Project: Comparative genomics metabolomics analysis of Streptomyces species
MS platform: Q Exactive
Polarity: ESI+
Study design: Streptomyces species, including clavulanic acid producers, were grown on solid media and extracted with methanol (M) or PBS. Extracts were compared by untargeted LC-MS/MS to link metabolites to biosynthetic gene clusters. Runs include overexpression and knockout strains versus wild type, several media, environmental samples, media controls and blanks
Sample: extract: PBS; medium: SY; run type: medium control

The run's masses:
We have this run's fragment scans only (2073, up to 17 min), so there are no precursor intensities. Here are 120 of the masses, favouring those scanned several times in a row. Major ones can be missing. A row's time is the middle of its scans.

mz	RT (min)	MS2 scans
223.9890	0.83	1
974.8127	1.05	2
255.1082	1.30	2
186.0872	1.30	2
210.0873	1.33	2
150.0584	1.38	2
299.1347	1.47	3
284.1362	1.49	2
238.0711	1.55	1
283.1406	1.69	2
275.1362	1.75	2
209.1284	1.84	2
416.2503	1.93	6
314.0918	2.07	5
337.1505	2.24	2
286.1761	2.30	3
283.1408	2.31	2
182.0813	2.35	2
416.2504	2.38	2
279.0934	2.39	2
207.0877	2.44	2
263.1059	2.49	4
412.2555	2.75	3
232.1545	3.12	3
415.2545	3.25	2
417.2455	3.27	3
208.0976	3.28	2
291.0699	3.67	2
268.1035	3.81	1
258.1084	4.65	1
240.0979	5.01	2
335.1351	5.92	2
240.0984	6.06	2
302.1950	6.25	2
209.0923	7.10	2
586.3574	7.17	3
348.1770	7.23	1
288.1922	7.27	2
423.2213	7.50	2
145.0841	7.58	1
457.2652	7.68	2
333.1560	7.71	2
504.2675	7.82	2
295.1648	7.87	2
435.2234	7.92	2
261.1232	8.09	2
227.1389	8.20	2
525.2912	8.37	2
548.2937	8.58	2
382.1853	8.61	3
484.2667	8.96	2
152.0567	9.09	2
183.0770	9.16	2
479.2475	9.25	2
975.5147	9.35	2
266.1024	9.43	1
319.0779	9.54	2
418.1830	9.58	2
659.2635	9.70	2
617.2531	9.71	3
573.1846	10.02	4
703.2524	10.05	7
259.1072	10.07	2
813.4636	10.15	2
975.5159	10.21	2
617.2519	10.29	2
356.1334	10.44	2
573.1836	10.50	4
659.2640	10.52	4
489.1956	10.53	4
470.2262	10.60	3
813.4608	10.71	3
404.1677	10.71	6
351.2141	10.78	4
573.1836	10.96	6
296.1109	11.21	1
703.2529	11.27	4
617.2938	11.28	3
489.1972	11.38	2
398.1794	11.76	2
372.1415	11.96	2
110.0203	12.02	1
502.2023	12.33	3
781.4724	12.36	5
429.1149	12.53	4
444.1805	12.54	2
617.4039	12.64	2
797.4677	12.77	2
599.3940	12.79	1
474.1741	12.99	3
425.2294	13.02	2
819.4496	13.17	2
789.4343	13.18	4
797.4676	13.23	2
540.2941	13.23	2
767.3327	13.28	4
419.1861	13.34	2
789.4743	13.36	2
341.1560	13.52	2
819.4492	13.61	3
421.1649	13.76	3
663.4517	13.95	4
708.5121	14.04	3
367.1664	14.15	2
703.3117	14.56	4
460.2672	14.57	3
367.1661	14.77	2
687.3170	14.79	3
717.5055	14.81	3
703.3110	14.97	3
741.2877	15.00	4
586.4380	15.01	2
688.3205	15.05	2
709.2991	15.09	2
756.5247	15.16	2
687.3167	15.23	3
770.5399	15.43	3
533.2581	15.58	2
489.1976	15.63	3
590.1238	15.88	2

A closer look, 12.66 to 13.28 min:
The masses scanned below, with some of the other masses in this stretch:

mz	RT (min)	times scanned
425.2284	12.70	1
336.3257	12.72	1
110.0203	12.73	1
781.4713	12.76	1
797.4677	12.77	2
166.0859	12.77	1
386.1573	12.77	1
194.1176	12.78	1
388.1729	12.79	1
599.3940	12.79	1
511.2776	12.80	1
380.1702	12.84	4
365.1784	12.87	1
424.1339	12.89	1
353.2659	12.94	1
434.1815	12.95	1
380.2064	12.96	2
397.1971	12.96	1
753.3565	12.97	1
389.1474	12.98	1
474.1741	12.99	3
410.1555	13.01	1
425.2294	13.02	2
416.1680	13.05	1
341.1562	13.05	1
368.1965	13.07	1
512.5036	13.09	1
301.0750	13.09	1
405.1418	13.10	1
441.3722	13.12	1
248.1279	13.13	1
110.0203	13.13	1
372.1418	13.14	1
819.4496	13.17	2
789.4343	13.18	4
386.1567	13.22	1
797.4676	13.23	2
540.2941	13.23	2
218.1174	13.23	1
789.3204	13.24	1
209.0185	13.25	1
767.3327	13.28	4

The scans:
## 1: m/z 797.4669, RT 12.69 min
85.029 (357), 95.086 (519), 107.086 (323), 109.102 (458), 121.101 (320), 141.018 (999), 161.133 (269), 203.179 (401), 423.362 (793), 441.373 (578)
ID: Tentatively Soyasaponin III, CC1(C)CC(O)C2(C)CCC3(C)C(=CCC4C5(C)CCC(OC6OC(C(=O)O)C(O)C(O)C6OC6OC(CO)C(O)C(O)C6O)C(C)(CO)C5CCC43C)C2C1 or a related isomer (C42H68O14, [M+H]+).
Peaks: m/z 85.029 C4H5O2+; m/z 95.086 C7H11+; m/z 107.086 C8H11+; m/z 109.102 C8H13+; m/z 121.101 C9H13+; m/z 141.018 C6H5O4+; m/z 161.133 C12H17+; m/z 203.179 C15H23+; m/z 423.362 C30H47O+; m/z 441.373 C30H49O2+
Ranked candidates for C42H68O14 [M+H]+: 29% Soyasaponin III, CC1(C)CC(O)C2(C)CCC3(C)C(=CCC4C5(C)CCC(OC6OC(C(=O)O)C(O)C(O)C6OC6OC(CO)C(O)C(O)C6O)C(C)(CO)C5CCC43C)C2C1; 71% something else

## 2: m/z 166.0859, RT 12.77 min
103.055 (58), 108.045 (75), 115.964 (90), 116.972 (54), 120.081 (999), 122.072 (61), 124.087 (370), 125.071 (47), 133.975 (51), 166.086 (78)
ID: Tentatively Phenylalanine, NC(Cc1ccccc1)C(=O)O or a related isomer (C9H11NO2, [M+H]+). Likely class: Carboxylic acids and derivatives.
Peaks: m/z 103.055 C8H7+ loss of CH5NO2; m/z 108.045 C6H6NO+ loss of C3H6O; m/z 120.081 C8H10N+ loss of CH2O2; m/z 166.086 precursor
Ranked candidates for C9H11NO2 [M+H]+: 43% Phenylalanine, NC(Cc1ccccc1)C(=O)O; 57% something else

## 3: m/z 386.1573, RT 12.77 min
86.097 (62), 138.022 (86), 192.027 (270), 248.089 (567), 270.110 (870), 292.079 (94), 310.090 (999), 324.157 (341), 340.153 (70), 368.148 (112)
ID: Likely formula C19H25NO6 ([M+Na]+, ion C19H25NNaO6+). This ion alone may not settle the call.
Peaks: m/z 86.097 C5H12N+; m/z 192.027 C7H7NNaO4+; m/z 248.089 C11H15NNaO4+; m/z 270.110 C14H17NNaO3+; m/z 292.079 C12H15NNaO6+ loss of C7H10; m/z 324.157 C18H23NNaO3+ loss of CH2O3; m/z 340.153 C18H23NNaO4+ loss of CH2O2; m/z 368.148 C19H23NNaO5+ loss of H2O

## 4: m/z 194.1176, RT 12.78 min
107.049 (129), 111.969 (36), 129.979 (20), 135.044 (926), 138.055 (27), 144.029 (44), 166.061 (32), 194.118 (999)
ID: Tentatively (4-carboxyphenyl)methyl-trimethylazanium, C[N+](C)(C)Cc1ccc(C(=O)O)cc1 or a related isomer (C11H16NO2, [M]+).
Peaks: m/z 107.049 C7H7O+ loss of C4H9NO; m/z 135.044 C8H7O2+ loss of C3H9N; m/z 194.118 precursor
Ranked candidates for C11H16NO2 [M]+: 48% (4-carboxyphenyl)methyl-trimethylazanium, C[N+](C)(C)Cc1ccc(C(=O)O)cc1; 6% (3-carboxyphenyl)methyl-trimethylazanium, C[N+](C)(C)Cc1cccc(C(=O)O)c1; 46% something else

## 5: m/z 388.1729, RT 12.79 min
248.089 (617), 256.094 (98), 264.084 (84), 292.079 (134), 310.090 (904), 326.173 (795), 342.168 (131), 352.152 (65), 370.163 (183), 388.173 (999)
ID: Likely formula C19H27NO6 ([M+Na]+, ion C19H27NNaO6+).
Peaks: m/z 248.089 C11H15NNaO4+; m/z 256.094 C13H15NNaO3+; m/z 264.084 C11H15NNaO5+; m/z 292.079 C12H15NNaO6+ loss of C7H12; m/z 326.173 C18H25NNaO3+ loss of CH2O3; m/z 342.168 C18H25NNaO4+ loss of CH2O2; m/z 370.163 C19H25NNaO5+ loss of H2O; m/z 388.173 precursor
Ranked candidates for C19H27NO6 [M+Na]+: 44% Harzianic acid, CCCC=CC=CC(O)=C1C(=O)C(CC(O)(C(=O)O)C(C)C)N(C)C1=O; 3% CCCC=CC=CC(O)=C1C(=O)NC(CC(O)(C(=O)O)C(C)CC)C1=O (in silico); 53% something else

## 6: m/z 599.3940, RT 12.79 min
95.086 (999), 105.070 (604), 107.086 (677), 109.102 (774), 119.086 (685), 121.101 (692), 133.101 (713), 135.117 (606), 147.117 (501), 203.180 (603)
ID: Tentatively soyasapogenol B 3-O-beta-glucuronide, CC1(C)CC(O)C2(C)CCC3(C)C(=CCC4C5(C)CCC(OC6OC(C(=O)O)C(O)C(O)C6O)C(C)(CO)C5CCC43C)C2C1 or a related isomer (C36H58O9, [M+H-2H2O]+).
Peaks: m/z 95.086 C7H11+; m/z 105.070 C8H9+; m/z 107.086 C8H11+; m/z 109.102 C8H13+; m/z 119.086 C9H11+; m/z 121.101 C9H13+; m/z 133.101 C10H13+; m/z 135.117 C10H15+; m/z 147.117 C11H15+; m/z 203.180 C15H23+
Ranked candidates for C36H58O9 [M+H-2H2O]+: 24% soyasapogenol B 3-O-beta-glucuronide, CC1(C)CC(O)C2(C)CCC3(C)C(=CCC4C5(C)CCC(OC6OC(C(=O)O)C(O)C(O)C6O)C(C)(CO)C5CCC43C)C2C1; 76% something else

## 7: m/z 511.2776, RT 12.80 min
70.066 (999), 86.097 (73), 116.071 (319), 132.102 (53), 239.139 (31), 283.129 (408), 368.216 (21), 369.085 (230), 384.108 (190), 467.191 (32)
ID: Likely formula C24H38N4O8 ([M+H]+, ion C24H39N4O8+). This scan alone may not settle the call.
Peaks: m/z 70.066 C4H8N+; m/z 86.097 C5H12N+; m/z 116.071 C5H10NO2+; m/z 132.102 C6H14NO2+; m/z 283.129 C13H19N2O5+

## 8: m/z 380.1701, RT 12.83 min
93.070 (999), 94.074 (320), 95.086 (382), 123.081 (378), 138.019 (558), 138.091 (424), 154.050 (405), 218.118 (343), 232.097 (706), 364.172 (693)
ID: Likely formula C19H25NO7 ([M+H]+, ion C19H26NO7+).
Peaks: m/z 93.070 C7H9+; m/z 95.086 C7H11+; m/z 123.081 C8H11O+; m/z 138.019 C6H4NO3+; m/z 138.091 C8H12NO+; m/z 154.050 C7H8NO3+; m/z 218.118 C13H16NO2+; m/z 232.097 C13H14NO3+

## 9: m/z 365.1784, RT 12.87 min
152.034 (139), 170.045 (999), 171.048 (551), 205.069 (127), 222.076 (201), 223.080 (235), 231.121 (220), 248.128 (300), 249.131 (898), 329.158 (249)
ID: Best ion formula, uncertain: C19H26NO6+. What was isolated is the M+1 isotope of that ion.

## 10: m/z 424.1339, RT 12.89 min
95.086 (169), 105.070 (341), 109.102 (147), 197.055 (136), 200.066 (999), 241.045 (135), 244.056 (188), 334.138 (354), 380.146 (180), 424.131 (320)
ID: Mass differences fit CO2 to 380.146. By mass alone: 109.102 C8H13+, 105.070 C8H9+, 95.086 C7H11+.

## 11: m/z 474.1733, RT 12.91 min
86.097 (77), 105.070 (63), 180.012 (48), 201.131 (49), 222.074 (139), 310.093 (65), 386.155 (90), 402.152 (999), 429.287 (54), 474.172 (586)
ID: By mass alone: 105.070 C8H9+, 86.097 C5H12N+.

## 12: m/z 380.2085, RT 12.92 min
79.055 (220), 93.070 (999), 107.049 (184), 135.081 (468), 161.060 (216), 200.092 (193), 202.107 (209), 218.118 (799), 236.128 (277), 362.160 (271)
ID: By mass alone: 135.081 C9H11O+, 107.049 C7H7O+, 93.070 C7H9+, 79.055 C6H7+.

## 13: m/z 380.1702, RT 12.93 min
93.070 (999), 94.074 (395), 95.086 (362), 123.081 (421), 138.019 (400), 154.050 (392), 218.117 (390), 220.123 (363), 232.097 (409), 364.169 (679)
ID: Likely formula C19H25NO7 ([M+H]+, ion C19H26NO7+).
Peaks: m/z 93.070 C7H9+; m/z 95.086 C7H11+; m/z 123.081 C8H11O+; m/z 138.019 C6H4NO3+; m/z 154.050 C7H8NO3+; m/z 218.117 C13H16NO2+; m/z 232.097 C13H14NO3+

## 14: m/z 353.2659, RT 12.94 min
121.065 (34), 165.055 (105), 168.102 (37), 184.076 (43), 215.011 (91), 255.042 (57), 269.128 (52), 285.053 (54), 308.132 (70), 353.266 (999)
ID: By mass alone: 121.065 C8H9O+.

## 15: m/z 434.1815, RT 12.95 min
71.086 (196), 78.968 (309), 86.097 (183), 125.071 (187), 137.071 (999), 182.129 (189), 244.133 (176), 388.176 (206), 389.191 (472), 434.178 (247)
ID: Mass differences fit CH2O2 to 388.176. By mass alone: 137.071 C7H9N2O+, 125.071 C6H9N2O+, 86.097 C5H12N+. Often a marker: 86.097 (leucine or isoleucine immonium); isomers are possible.

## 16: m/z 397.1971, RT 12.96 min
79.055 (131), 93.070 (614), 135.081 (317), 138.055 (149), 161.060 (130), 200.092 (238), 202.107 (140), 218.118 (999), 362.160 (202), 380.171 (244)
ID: Ion formula C19H29N2O7+; adduct and structure open.
Peaks: m/z 79.055 C6H7+; m/z 93.070 C7H9+; m/z 135.081 C9H11O+; m/z 138.055 C7H8NO2+; m/z 161.060 C10H9O2+; m/z 200.092 C9H14NO4+; m/z 202.107 C9H16NO4+; m/z 218.118 C13H16NO2+; m/z 362.160 C19H24NO6+ loss of H2O + NH3; m/z 380.171 C19H26NO7+ loss of NH3

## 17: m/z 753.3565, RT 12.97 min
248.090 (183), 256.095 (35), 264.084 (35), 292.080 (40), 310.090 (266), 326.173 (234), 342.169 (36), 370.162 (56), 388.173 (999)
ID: Likely formula C19H27NO6 ([2M+Na]+, ion C38H54N2NaO12+). This ion alone may not settle the call.
Peaks: m/z 248.090 C11H15NNaO4+; m/z 310.090 C12H17NNaO7+; m/z 326.173 C18H25NNaO3+; m/z 370.162 C19H25NNaO5+; m/z 388.173 C19H27NNaO6+

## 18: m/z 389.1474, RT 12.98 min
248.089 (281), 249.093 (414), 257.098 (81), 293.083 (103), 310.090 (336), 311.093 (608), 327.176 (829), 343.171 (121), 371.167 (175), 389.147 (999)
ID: Best ion formula, uncertain: C21H22N2NaO4+. This ion alone may not settle the call.

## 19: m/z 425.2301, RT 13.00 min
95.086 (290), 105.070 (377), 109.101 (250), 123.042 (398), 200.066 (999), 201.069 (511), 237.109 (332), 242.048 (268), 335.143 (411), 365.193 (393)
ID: By mass alone: 109.101 C8H13+, 105.070 C8H9+, 95.086 C7H11+.

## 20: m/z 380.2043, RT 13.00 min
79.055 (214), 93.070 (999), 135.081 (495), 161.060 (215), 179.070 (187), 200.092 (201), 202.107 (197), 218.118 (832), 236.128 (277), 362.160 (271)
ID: By mass alone: 135.081 C9H11O+, 93.070 C7H9+, 79.055 C6H7+.

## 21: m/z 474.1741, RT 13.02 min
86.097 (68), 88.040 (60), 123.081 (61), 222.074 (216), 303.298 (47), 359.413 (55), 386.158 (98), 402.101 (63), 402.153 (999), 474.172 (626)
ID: By mass alone: 123.081 C8H11O+, 88.040 C3H6NO2+, 86.097 C5H12N+. Ranked ion formulas (unconfirmed): C22H29NNaO9+ 0.10.

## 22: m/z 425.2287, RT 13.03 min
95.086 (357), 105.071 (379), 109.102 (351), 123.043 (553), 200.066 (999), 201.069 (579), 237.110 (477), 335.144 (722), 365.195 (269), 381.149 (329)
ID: By mass alone: 105.071 C8H9+.

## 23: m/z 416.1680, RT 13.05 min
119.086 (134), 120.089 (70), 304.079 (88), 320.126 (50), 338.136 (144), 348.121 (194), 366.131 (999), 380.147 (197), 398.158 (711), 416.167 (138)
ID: Best ion formula, uncertain: C20H27NNaO7+.
Peaks: m/z 119.086 C9H11+; m/z 304.079 C13H15NNaO6+; m/z 338.136 C18H21NNaO4+ loss of C2H6O3; m/z 398.158 C20H25NNaO6+ loss of H2O; m/z 416.167 precursor

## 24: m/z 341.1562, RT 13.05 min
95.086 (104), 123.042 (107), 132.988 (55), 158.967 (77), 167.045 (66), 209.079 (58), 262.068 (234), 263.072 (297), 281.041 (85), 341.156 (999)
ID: Best ion formula, uncertain: C15H26NaO7+. This scan alone may not settle the call.

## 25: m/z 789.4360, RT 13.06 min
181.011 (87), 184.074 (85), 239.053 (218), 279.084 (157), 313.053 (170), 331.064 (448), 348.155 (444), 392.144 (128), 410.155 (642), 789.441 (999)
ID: Best ion formula, uncertain: C41H66NaO13+. This scan alone may not settle the call.
Peaks: m/z 181.011 C6H6NaO5+; m/z 239.053 C9H12NaO6+; m/z 279.084 C12H16NaO6+; m/z 313.053 C11H14NaO9+; m/z 331.064 C11H16NaO10+; m/z 348.155 C17H25NaO6+•; m/z 392.144 C18H25NaO8+•; m/z 410.155 C18H27NaO9+•; m/z 789.441 precursor

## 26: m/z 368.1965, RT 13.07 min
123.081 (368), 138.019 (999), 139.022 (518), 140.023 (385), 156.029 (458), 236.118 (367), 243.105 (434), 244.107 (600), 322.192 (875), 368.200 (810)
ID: Mass differences fit CH2O2 to 322.192. By mass alone: 123.081 C8H11O+.

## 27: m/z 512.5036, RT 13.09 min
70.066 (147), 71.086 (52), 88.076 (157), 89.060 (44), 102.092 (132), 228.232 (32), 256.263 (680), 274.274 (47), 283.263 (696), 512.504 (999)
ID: Ion formula C32H66NO3+; adduct and structure open.
Peaks: m/z 70.066 C4H8N+; m/z 71.086 C5H11+; m/z 88.076 C4H10NO+; m/z 102.092 C5H12NO+; m/z 228.232 C14H30NO+; m/z 256.263 C16H34NO+; m/z 274.274 C16H36NO2+; m/z 283.263 C18H35O2+; m/z 512.504 precursor

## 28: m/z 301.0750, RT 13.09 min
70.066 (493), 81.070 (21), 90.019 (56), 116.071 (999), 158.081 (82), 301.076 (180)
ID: By mass alone: 70.066 C4H8N+. Often a marker: 70.066 (proline immonium); isomers are possible. Ranked ion formulas (unconfirmed): C8H14N4NaO7+ 0.15.

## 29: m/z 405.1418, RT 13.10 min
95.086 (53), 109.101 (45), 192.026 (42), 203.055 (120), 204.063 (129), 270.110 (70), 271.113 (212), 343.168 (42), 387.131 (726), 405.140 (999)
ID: Mass differences fit H2O to 387.131. By mass alone: 109.101 C8H13+, 95.086 C7H11+.

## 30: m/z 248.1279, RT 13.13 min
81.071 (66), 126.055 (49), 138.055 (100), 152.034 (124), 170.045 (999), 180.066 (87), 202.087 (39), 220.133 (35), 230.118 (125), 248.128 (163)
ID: Ion formula C14H18NO3+; adduct and structure open. Much of the strong signal is not assigned to this ion.

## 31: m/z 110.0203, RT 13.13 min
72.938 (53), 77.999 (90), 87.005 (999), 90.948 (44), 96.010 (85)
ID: Reads as inorganic or metal-containing ion. This scan alone may not settle the call.

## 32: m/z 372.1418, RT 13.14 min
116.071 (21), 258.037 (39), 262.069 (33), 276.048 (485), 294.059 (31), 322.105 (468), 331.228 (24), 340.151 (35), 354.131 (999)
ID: Mass differences fit H2O to 354.131. Ranked ion formulas (unconfirmed): C18H23NNaO6+ 0.57; C13H27NO9P+ 0.36. Top candidate: [M+Na]+ of C18H23NO6. Assuming C18H23NNaO6+: peaks explained: 354.131 C18H21NNaO5+, 276.048 C11H11NNaO6+.

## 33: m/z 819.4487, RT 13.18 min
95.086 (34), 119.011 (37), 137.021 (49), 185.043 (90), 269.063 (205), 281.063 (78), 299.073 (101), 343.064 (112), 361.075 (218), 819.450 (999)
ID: Likely formula C42H68O14 ([M+Na]+, ion C42H68NaO14+). Likely class: Prenol lipids.
Peaks: m/z 95.086 C7H11+; m/z 119.011 C5H4NaO2+; m/z 137.021 C5H6NaO3+; m/z 185.043 C6H10NaO5+; m/z 269.063 C10H14NaO7+; m/z 281.063 C11H14NaO7+; m/z 343.064 C12H16NaO10+; m/z 361.075 C12H18NaO11+; m/z 819.450 precursor
Ranked candidates for C42H68O14 [M+Na]+: 47% Soyasaponin III, CC1(C)CC(O)C2(C)CCC3(C)C(=CCC4C5(C)CCC(OC6OC(C(=O)O)C(O)C(O)C6OC6OC(CO)C(O)C(O)C6O)C(C)(CO)C5CCC43C)C2C1; 5% CC1(C)CCC2(CO)C(O)CC3(C)C(=CCC4C5(C)CCC(OC6OC(C(=O)O)C(O)C(O)C6OC6OC(CO)C(O)C(O)C6O)C(C)(C)C5CCC43C)C2C1; 4% CC1(C)CCC2(C(=O)O)CCC3(C)C(CCC4C5(C)CCCC(C)(OC6OC(C(=O)O)C(O)C(O)C6OC6OC(CO)C(O)C(O)C6O)C5CCC43C)C2(C)C1; 44% something else

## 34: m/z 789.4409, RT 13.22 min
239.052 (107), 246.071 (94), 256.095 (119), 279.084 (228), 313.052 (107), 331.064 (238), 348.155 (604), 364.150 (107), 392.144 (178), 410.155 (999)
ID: Likely formula C41H66O13 ([M+Na]+, ion C41H66NaO13+). This scan alone may not settle the call.
Peaks: m/z 239.052 C9H12NaO6+; m/z 256.095 C12H16O6+•; m/z 279.084 C12H16NaO6+; m/z 331.064 C11H16NaO10+; m/z 348.155 C17H25NaO6+•; m/z 364.150 C17H25NaO7+•; m/z 392.144 C18H25NaO8+•; m/z 410.155 C18H27NaO9+•

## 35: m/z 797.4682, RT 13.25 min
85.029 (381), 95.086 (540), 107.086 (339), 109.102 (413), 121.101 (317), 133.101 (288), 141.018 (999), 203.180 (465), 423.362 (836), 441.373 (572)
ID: Appears at about the same time as scan 33, and the two masses fit one molecule, C42H68O14, as [M+Na]+ there and [M+H]+ here. Tentatively Soyasaponin III, CC1(C)CC(O)C2(C)CCC3(C)C(=CCC4C5(C)CCC(OC6OC(C(=O)O)C(O)C(O)C6OC6OC(CO)C(O)C(O)C6O)C(C)(CO)C5CCC43C)C2C1 or a related isomer (C42H68O14, [M+H]+).
Peaks: m/z 85.029 C4H5O2+; m/z 95.086 C7H11+; m/z 107.086 C8H11+; m/z 109.102 C8H13+; m/z 121.101 C9H13+; m/z 133.101 C10H13+; m/z 141.018 C6H5O4+; m/z 203.180 C15H23+; m/z 423.362 C30H47O+; m/z 441.373 C30H49O2+
Ranked candidates for C42H68O14 [M+H]+: 29% Soyasaponin III, CC1(C)CC(O)C2(C)CCC3(C)C(=CCC4C5(C)CCC(OC6OC(C(=O)O)C(O)C(O)C6OC6OC(CO)C(O)C(O)C6O)C(C)(CO)C5CCC43C)C2C1; 71% something else

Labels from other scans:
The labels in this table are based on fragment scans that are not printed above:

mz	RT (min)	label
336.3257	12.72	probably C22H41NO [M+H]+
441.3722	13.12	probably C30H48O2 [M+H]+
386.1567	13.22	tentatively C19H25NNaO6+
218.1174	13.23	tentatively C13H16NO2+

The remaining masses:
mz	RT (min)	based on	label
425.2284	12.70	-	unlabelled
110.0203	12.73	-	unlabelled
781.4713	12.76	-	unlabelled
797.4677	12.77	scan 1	tentatively Soyasaponin III or an isomer, C42H68O14 [M+H]+
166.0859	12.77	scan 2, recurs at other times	tentatively Phenylalanine or an isomer, C9H11NO2 [M+H]+ (perhaps background, or a peak's tail)
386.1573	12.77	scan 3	probably C19H25NO6 [M+Na]+
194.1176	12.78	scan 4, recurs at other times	tentatively (4-carboxyphenyl)methyl-trimethylazanium or an isomer, C11H16NO2 [M]+, usually a lab contaminant (perhaps background, or a peak's tail)
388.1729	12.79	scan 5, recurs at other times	probably C19H27NO6 [M+Na]+ (perhaps background, or a peak's tail)
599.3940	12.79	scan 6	tentatively soyasapogenol B 3-O-beta-glucuronide or an isomer, C36H58O9 [M+H-2H2O]+
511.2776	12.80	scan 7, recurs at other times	probably C24H38N4O8 [M+H]+ (perhaps background, or a peak's tail)
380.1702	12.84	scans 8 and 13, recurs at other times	probably C19H25NO7 [M+H]+ (perhaps background, or a peak's tail)
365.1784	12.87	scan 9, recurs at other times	perhaps an isotope peak of C19H26NO6+ (perhaps background, or a peak's tail)
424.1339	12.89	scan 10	unlabelled
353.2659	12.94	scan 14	unlabelled
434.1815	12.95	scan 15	unlabelled
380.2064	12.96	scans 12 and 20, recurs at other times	unlabelled (perhaps background, or a peak's tail)
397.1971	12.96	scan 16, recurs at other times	C19H29N2O7+ (perhaps background, or a peak's tail)
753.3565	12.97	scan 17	probably C19H27NO6 [2M+Na]+
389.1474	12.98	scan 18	tentatively C21H22N2NaO4+
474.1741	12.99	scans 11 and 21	unlabelled
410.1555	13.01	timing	probably [M+2Na-H]+ of the molecule that gives 753.3565 (C19H27NO6)
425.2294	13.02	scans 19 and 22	unlabelled
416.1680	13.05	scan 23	tentatively C20H27NNaO7+
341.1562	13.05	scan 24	tentatively C15H26NaO7+
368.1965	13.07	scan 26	unlabelled
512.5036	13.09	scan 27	C32H66NO3+
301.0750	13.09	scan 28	unlabelled
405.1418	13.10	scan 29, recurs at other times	unlabelled (perhaps background, or a peak's tail)
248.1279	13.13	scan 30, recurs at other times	probably C14H18NO3+ (the spectrum may be mixed) (perhaps background, or a peak's tail)
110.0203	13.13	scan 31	probably an inorganic or metal-containing ion
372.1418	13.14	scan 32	unlabelled
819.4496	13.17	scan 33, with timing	probably [M+Na]+ of the molecule that gives 797.4676 (tentatively Soyasaponin III or an isomer)
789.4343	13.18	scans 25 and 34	probably C41H66O13 [M+Na]+
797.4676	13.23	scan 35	tentatively Soyasaponin III or an isomer, C42H68O14 [M+H]+
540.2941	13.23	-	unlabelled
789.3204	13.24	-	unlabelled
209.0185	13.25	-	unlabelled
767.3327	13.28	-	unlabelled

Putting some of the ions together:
- At 12.97 min, 2 masses probably come from one molecule, C19H27NO6: 753.3565 [2M+Na]+ and 410.1555 [M+2Na-H]+.
- At 13.23 min, 2 masses probably come from one molecule, tentatively Soyasaponin III or an isomer (C42H68O14): 797.4676 [M+H]+ and 819.4496 [M+Na]+.